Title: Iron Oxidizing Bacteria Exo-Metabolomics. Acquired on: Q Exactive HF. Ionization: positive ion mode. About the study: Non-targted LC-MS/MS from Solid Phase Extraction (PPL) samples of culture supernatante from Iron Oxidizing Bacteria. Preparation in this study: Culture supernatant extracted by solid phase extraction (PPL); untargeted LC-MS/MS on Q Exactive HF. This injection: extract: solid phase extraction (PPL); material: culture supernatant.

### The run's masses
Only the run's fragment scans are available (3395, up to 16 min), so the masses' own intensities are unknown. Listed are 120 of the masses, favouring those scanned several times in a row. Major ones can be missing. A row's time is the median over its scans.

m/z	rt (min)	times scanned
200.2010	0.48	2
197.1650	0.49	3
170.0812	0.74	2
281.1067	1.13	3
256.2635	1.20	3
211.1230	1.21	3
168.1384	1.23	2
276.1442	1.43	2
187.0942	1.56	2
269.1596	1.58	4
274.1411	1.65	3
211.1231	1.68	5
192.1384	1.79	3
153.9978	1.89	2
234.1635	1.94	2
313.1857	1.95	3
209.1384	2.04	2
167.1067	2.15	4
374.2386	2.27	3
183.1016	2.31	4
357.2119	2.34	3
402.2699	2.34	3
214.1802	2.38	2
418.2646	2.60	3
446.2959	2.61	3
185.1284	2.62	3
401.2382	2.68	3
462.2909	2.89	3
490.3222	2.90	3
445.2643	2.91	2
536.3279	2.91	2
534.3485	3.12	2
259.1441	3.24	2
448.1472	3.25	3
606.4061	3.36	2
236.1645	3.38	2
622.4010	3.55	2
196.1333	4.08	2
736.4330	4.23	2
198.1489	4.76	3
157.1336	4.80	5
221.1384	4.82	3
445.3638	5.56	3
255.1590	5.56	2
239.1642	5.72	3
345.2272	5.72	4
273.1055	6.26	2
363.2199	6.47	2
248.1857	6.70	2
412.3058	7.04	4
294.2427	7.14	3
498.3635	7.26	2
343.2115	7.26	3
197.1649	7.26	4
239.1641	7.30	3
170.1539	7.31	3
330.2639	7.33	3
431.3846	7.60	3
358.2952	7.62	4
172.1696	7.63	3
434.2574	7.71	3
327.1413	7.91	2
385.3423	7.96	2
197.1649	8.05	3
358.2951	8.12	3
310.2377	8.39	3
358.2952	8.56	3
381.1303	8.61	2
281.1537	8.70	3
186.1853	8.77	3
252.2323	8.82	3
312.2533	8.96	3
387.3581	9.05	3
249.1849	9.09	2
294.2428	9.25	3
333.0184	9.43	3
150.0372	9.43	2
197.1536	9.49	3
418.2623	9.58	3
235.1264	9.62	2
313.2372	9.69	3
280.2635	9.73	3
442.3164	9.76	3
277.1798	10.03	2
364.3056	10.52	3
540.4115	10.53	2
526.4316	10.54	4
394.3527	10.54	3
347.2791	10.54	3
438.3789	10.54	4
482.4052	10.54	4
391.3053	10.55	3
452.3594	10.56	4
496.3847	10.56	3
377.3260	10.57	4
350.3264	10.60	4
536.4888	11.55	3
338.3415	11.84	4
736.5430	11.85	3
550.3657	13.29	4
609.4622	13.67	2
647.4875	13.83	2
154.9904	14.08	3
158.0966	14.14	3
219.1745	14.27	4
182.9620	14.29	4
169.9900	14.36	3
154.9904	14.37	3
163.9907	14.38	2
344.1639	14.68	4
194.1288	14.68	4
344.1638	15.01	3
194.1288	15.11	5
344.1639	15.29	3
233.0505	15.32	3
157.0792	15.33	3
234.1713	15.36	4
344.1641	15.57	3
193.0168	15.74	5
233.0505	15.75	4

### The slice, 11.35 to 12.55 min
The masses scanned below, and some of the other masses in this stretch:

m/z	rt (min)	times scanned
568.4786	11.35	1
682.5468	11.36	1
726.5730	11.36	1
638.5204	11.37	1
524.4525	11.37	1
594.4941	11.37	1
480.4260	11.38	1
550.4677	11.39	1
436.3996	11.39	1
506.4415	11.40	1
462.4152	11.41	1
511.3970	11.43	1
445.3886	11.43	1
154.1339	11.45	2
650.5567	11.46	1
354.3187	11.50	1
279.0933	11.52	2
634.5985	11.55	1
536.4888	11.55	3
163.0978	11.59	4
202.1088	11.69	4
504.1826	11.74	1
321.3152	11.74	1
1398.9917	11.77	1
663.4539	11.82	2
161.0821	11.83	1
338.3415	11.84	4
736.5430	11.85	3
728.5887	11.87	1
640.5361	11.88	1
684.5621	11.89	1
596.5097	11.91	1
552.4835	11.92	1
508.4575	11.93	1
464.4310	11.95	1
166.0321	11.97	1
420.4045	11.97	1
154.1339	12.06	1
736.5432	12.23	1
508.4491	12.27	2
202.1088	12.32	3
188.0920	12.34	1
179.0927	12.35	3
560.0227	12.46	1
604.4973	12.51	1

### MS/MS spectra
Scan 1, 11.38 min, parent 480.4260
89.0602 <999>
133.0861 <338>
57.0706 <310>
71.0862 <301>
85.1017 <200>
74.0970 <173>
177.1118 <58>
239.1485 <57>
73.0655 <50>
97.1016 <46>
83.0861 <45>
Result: [M+NH4]+ of C26H54O6; a weak lead is 2-[2-[2-[2-(2-hexadecoxyethoxy)ethoxy]ethoxy]ethoxy]ethanol, CCCCCCCCCCCCCCCCOCCOCCOCCOCCOCCO or something close to it. Likely class: Organooxygen compounds.
Fragment ions:
  57.0706 = C4H9+
  71.0862 = C5H11+
  73.0655 = C4H9O+
  83.0861 = C6H11+
  85.1017 = C6H13+
  97.1016 = C7H13+

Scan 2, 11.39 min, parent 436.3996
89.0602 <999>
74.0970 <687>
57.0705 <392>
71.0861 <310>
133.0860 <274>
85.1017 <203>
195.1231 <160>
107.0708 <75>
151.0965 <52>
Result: Composition C24H54NO5+; not identified further.
Fragment ions:
  57.0705 = C4H9+
  71.0861 = C5H11+
  85.1017 = C6H13+
  107.0708 = C4H11O3+
  151.0965 = C6H15O4+
  195.1231 = C8H19O5+

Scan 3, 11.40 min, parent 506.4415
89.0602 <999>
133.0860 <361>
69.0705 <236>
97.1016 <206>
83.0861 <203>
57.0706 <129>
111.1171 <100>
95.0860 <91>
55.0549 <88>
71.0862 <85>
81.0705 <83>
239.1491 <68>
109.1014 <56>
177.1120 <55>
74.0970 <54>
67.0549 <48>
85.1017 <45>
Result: [M+NH4]+ of C28H56O6; a weak lead is CCCCCCCCC=CCCCCCCCCOCCOCCOCCOCCOCCO or something close to it. Likely class: Organooxygen compounds.
Fragment ions:
  55.0549 = C4H7+
  57.0706 = C4H9+
  67.0549 = C5H7+
  69.0705 = C5H9+
  71.0862 = C5H11+
  81.0705 = C6H9+
  83.0861 = C6H11+
  85.1017 = C6H13+
  95.0860 = C7H11+
  97.1016 = C7H13+
  109.1014 = C8H13+
  111.1171 = C8H15+
  239.1491 = C10H23O6+

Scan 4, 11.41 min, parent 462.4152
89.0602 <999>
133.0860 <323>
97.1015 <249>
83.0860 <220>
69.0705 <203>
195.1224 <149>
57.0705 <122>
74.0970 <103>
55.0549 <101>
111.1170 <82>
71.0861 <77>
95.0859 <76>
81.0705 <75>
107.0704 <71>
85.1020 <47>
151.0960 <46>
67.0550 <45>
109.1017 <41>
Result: [M+NH4]+ of C26H52O5; a weak lead is 2-[2-[2-(2-octadec-9-enoxyethoxy)ethoxy]ethoxy]ethanol, CCCCCCCCC=CCCCCCCCCOCCOCCOCCOCCO or something close to it. Likely class: Organooxygen compounds.
Fragment ions:
  55.0549 = C4H7+
  57.0705 = C4H9+
  67.0550 = C5H7+
  69.0705 = C5H9+
  71.0861 = C5H11+
  81.0705 = C6H9+
  83.0860 = C6H11+
  85.1020 = C6H13+
  95.0859 = C7H11+
  97.1015 = C7H13+
  107.0704 = C4H11O3+
  109.1017 = C8H13+
  111.1170 = C8H15+
  151.0960 = C6H15O4+
  195.1224 = C8H19O5+

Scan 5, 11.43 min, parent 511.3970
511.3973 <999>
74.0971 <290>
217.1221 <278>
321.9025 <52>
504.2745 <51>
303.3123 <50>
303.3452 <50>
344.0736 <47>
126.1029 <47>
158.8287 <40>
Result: Appears at about the same time as scan 3, and together they fit one molecule, C28H56O6, as [M+NH4]+ there and [M+Na]+ here. That would make the ion C28H56NaO6+.

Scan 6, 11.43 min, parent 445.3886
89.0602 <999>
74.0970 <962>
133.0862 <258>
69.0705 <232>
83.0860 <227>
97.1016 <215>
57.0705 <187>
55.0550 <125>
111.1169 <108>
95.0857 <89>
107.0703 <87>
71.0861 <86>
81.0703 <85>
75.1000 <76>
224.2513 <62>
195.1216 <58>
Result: Elutes with scan 1, and the two masses fit one molecule, C26H54O6, as [M+NH4]+ there and [M+H-H2O]+ here. That would make the ion C26H53O5+.
Fragment ions:
  55.0550 = C4H7+
  57.0705 = C4H9+
  69.0705 = C5H9+
  71.0861 = C5H11+
  81.0703 = C6H9+
  83.0860 = C6H11+
  95.0857 = C7H11+
  97.1016 = C7H13+
  107.0703 = C4H11O3+
  111.1169 = C8H15+
Chance of each structure for C26H52O5 [M+H]+:
  2-[2-[2-(2-octadec-9-enoxyethoxy)ethoxy]ethoxy]ethanol, CCCCCCCCC=CCCCCCCCCOCCOCCOCCOCCO (0.45)
  none of these (0.55)

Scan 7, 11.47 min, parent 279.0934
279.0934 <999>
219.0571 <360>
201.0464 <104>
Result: Ion formula probably C18H16OP+.

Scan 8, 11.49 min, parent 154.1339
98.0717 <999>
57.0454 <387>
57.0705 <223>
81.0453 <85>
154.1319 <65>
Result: Ion C8H16N3+, likely [M+H]+ of C8H15N3; structure open.
Fragment ions:
  57.0454 = C2H5N2+ (C6H11N lost)
  57.0705 = C4H9+ (C4H7N3 lost)
  81.0453 = C4H5N2+ (C4H11N lost)
  98.0717 = C4H8N3+ (C4H8 lost)

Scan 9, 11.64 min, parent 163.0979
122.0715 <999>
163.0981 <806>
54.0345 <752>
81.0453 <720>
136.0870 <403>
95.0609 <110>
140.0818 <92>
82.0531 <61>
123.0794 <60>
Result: Composition C8H11N4+; not identified further.
Fragment ions:
  54.0345 = C3H4N+
  81.0453 = C4H5N2+ (C4H6N2 lost)
  95.0609 = C5H7N2+ (C3H4N2 lost)
  122.0715 = C6H8N3+ (C2H3N lost)
  136.0870 = C7H10N3+ (HCN lost)
  163.0981 = C8H11N4+ (precursor)

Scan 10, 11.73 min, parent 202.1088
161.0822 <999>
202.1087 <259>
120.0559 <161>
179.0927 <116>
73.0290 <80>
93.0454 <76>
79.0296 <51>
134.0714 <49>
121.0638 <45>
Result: Composition C10H12N5+; not identified further.
Fragment ions:
  79.0296 = C4H3N2+
  93.0454 = C5H5N2+
  120.0559 = C6H6N3+ (C4H6N2 lost)
  134.0714 = C7H8N3+ (C3H4N2 lost)
  161.0822 = C8H9N4+ (C2H3N lost)
  202.1087 = C10H12N5+ (precursor)

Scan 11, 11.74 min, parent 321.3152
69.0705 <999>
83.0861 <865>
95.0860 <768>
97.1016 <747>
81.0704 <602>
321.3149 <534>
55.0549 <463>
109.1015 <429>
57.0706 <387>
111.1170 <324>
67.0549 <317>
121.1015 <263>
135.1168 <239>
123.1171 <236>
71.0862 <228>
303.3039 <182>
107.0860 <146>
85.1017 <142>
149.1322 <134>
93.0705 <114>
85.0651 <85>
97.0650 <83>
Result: Composition C22H41O+; not identified further. Likely class: Fatty Acyls.
Fragment ions:
  55.0549 = C4H7+
  57.0706 = C4H9+
  67.0549 = C5H7+
  69.0705 = C5H9+
  71.0862 = C5H11+
  81.0704 = C6H9+
  83.0861 = C6H11+
  85.0651 = C5H9O+
  85.1017 = C6H13+
  93.0705 = C7H9+
  95.0860 = C7H11+
  97.0650 = C6H9O+
  97.1016 = C7H13+
  107.0860 = C8H11+
  109.1015 = C8H13+
  111.1170 = C8H15+
  121.1015 = C9H13+
  123.1171 = C9H15+
  135.1168 = C10H15+
  149.1322 = C11H17+
  321.3149 = C22H41O+ (precursor)

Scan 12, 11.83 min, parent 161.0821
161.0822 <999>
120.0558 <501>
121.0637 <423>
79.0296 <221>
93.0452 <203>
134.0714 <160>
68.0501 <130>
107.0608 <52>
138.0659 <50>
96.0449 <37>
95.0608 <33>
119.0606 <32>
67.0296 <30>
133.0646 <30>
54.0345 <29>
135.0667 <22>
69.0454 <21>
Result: Level 3: related to the [M+H-H2O]+ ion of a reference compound, CCc1noc(C2CN=CNC2)n1, with -H2 (-2.0157 Da). That gives C8H9N4+. The formula is firmer than the structure.
Fragment ions:
  54.0345 = C3H4N+
  79.0296 = C4H3N2+ (C4H6N2 lost)
  93.0452 = C5H5N2+ (C3H4N2 lost)
  95.0608 = C5H7N2+ (C3H2N2 lost)
  119.0606 = C7H7N2+ (CH2N2 lost)
  120.0558 = C6H6N3+ (C2H3N lost)
  121.0637 = C6H7N3+•
  134.0714 = C7H8N3+ (HCN lost)
  161.0822 = C8H9N4+ (precursor)

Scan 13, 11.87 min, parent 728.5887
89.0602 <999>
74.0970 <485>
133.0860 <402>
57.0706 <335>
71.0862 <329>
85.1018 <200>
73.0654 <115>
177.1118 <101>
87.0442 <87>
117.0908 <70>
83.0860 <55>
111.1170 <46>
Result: Composition C38H82NO11+; not identified further. Likely class: Organooxygen compounds.
Fragment ions:
  57.0706 = C4H9+
  71.0862 = C5H11+
  73.0654 = C4H9O+
  83.0860 = C6H11+
  85.1018 = C6H13+
  87.0442 = C4H7O2+
  111.1170 = C8H15+
  117.0908 = C6H13O2+

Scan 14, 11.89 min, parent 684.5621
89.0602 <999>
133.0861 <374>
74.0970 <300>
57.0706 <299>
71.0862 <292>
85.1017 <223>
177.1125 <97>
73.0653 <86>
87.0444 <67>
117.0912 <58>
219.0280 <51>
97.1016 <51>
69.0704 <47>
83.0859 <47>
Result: Composition C36H78NO10+; not identified further. Likely class: Organooxygen compounds.
Fragment ions:
  57.0706 = C4H9+
  69.0704 = C5H9+
  71.0862 = C5H11+
  73.0653 = C4H9O+
  83.0859 = C6H11+
  85.1017 = C6H13+
  87.0444 = C4H7O2+
  97.1016 = C7H13+
  117.0912 = C6H13O2+

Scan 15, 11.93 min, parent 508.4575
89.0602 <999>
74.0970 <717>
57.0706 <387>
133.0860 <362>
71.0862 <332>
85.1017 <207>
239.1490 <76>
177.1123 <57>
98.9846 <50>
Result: Composition C28H62NO6+; not identified further. Likely class: Organooxygen compounds.
Fragment ions:
  57.0706 = C4H9+
  71.0862 = C5H11+
  85.1017 = C6H13+
  239.1490 = C10H23O6+

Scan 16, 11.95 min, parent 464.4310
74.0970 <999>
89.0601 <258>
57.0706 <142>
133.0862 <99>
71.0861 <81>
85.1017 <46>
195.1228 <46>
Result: By mass alone: 133.0862 C6H13O3+, 89.0601 C4H9O2+, 74.0970 C4H12N+, 71.0861 C5H11+. Possible markers: 89.0601 (polyethylene glycol unit). No confident formula. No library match.

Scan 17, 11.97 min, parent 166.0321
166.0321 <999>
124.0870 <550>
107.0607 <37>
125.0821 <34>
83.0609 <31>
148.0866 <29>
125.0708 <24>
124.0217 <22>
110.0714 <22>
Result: No confident formula. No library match.

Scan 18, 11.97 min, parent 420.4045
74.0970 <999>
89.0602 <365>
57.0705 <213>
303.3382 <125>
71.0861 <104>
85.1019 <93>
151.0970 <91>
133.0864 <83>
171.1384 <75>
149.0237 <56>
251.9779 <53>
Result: By mass alone: 171.1384 C10H19O2+, 151.0970 C6H15O4+, 133.0864 C6H13O3+, 89.0602 C4H9O2+, 74.0970 C4H12N+, 71.0861 C5H11+. Possible markers: 89.0602 (polyethylene glycol unit). No confident formula. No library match.

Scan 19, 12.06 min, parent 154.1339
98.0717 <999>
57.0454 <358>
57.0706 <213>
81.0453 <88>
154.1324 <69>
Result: Ion C8H16N3+, likely [M+H]+ of C8H15N3; structure open.
Fragment ions:
  57.0454 = C2H5N2+ (C6H11N lost)
  57.0706 = C4H9+ (C4H7N3 lost)
  81.0453 = C4H5N2+ (C4H11N lost)
  98.0717 = C4H8N3+ (C4H8 lost)

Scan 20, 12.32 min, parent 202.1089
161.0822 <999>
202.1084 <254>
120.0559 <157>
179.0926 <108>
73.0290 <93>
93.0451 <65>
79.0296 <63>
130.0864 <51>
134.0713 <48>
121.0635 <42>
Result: Composition C10H12N5+; not identified further.
Fragment ions:
  79.0296 = C4H3N2+
  93.0451 = C5H5N2+
  120.0559 = C6H6N3+ (C4H6N2 lost)
  134.0713 = C7H8N3+ (C3H4N2 lost)
  161.0822 = C8H9N4+ (C2H3N lost)
  202.1084 = C10H12N5+ (precursor)

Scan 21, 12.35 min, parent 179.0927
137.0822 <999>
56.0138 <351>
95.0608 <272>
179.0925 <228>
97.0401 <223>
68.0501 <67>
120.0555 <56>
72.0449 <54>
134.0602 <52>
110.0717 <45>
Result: Ion C8H11N4O+, likely [M+H]+ of C8H10N4O; structure open.
Fragment ions:
  56.0138 = C2H2NO+
  68.0501 = C4H6N+
  72.0449 = C3H6NO+
  95.0608 = C5H7N2+ (C3H4N2O lost)
  97.0401 = C4H5N2O+ (C4H6N2 lost)
  110.0717 = C5H8N3+ (C3H3NO lost)
  120.0555 = C6H6N3+ (C2H5NO lost)
  137.0822 = C6H9N4+ (C2H2O lost)
  179.0925 = C8H11N4O+ (precursor)
Chance of each structure for C8H10N4O [M+H]+:
  5-methyl-3-[(4-methylpyrazol-1-yl)methyl]-1,2,4-oxadiazole, Cc1cnn(Cc2noc(C)n2)c1 (0.11)
  5-methyl-3-[(5-methylpyrazol-1-yl)methyl]-1,2,4-oxadiazole, Cc1nc(Cn2nccc2C)no1 (0.05)
  5-methyl-3-[(3-methylpyrazol-1-yl)methyl]-1,2,4-oxadiazole, Cc1ccn(Cc2noc(C)n2)n1 (0.04)
  none of these (0.80)

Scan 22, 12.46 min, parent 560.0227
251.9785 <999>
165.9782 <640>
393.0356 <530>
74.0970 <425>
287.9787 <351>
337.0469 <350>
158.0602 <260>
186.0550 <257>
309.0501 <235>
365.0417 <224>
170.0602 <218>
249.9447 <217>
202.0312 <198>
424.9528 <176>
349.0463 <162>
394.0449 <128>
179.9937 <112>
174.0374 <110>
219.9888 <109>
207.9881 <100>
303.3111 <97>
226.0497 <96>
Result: By mass alone: 158.0602 C10H8NO+, 74.0970 C4H12N+. No confident formula. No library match.

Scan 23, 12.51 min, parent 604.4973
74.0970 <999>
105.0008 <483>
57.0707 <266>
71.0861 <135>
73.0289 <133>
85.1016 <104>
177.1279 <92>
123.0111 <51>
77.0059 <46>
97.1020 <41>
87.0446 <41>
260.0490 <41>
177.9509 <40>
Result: Ion formula probably C34H70NO5S+.
Fragment ions:
  57.0707 = C4H9+
  71.0861 = C5H11+
  73.0289 = C3H5O2+
  77.0059 = C2H5OS+
  85.1016 = C6H13+
  87.0446 = C4H7O2+
  97.1020 = C7H13+
  105.0008 = C3H5O2S+
  123.0111 = C3H7O3S+
  177.1279 = C12H17O+

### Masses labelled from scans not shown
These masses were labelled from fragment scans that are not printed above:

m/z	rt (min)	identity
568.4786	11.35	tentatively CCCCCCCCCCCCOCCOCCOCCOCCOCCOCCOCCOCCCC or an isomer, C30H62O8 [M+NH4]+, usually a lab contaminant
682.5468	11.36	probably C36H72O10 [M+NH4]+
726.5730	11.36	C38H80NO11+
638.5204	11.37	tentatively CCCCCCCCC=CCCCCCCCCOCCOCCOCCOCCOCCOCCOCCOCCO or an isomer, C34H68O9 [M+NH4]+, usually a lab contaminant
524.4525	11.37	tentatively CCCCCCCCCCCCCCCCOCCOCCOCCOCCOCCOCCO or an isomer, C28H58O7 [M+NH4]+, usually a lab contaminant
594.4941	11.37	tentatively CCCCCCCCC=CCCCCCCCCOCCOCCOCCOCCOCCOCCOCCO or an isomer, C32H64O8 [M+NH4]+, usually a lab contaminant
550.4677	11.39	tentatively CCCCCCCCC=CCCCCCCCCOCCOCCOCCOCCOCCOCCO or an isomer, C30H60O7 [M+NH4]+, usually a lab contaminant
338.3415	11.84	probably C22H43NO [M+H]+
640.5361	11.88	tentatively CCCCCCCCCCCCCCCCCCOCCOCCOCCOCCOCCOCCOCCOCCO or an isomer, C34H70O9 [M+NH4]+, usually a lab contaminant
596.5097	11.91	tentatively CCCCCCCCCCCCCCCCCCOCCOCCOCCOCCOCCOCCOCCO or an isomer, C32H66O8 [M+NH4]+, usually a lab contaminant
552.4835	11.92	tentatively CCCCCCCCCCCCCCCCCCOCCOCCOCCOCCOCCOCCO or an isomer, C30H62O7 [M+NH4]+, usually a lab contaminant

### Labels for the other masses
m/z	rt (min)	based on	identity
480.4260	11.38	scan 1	tentatively 2-[2-[2-[2-(2-hexadecoxyethoxy)ethoxy]ethoxy]ethoxy]ethanol or an isomer, C26H54O6 [M+NH4]+, usually a lab contaminant
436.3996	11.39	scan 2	C24H54NO5+
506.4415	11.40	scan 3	tentatively CCCCCCCCC=CCCCCCCCCOCCOCCOCCOCCOCCO or an isomer, C28H56O6 [M+NH4]+, usually a lab contaminant
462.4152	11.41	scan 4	tentatively 2-[2-[2-(2-octadec-9-enoxyethoxy)ethoxy]ethoxy]ethanol or an isomer, C26H52O5 [M+NH4]+, usually a lab contaminant
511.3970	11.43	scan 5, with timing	probably [M+Na]+ of the molecule that gives 506.4415 (tentatively CCCCCCCCC=CCCCCCCCCOCCOCCOCCOCCOCCO or an isomer), usually a lab contaminant
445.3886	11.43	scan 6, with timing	probably [M+H]+ of the molecule that gives 462.4152 (C26H52O5), usually a lab contaminant
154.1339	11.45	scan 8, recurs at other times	probably C8H15N3 [M+H]+ (perhaps background, or a peak's tail)
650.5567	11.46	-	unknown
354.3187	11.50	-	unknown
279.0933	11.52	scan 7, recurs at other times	tentatively C18H16OP+ (perhaps background, or a peak's tail)
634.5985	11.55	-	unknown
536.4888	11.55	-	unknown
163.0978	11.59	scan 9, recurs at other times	C8H11N4+ (perhaps background, or a peak's tail)
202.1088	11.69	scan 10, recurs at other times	C10H12N5+ (perhaps background, or a peak's tail)
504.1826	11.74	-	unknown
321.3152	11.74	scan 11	C22H41O+
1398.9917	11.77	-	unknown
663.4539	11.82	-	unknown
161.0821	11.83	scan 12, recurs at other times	C8H9N4+ (perhaps background, or a peak's tail)
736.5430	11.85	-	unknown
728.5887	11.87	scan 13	C38H82NO11+, in a PEG-type series, so probably a contaminant
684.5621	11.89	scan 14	C36H78NO10+, in a PEG-type series, so probably a contaminant
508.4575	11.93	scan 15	C28H62NO6+, in a PEG-type series, so probably a contaminant
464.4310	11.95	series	probably an ethoxylated polymer, one of a series 44.026 Da apart in neutral mass
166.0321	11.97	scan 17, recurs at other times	unknown (perhaps background, or a peak's tail)
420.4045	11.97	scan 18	unknown
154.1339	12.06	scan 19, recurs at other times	probably C8H15N3 [M+H]+ (perhaps background, or a peak's tail)
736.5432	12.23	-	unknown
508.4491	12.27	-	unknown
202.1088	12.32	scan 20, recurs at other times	C10H12N5+ (perhaps background, or a peak's tail)
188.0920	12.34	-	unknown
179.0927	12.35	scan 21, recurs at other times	probably C8H10N4O [M+H]+ (perhaps background, or a peak's tail)
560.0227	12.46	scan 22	unknown
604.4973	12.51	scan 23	tentatively C34H70NO5S+

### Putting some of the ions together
- At 11.40 min, 2 masses probably come from one molecule, tentatively CCCCCCCCC=CCCCCCCCCOCCOCCOCCOCCOCCO or an isomer (C28H56O6), usually a lab contaminant: 506.4415 [M+NH4]+ and 511.3970 [M+Na]+.
- At 11.41 min, 2 masses probably come from one molecule, tentatively 2-[2-[2-(2-octadec-9-enoxyethoxy)ethoxy]ethoxy]ethanol or an isomer (C26H52O5), usually a lab contaminant: 462.4152 [M+NH4]+ and 445.3886 [M+H]+.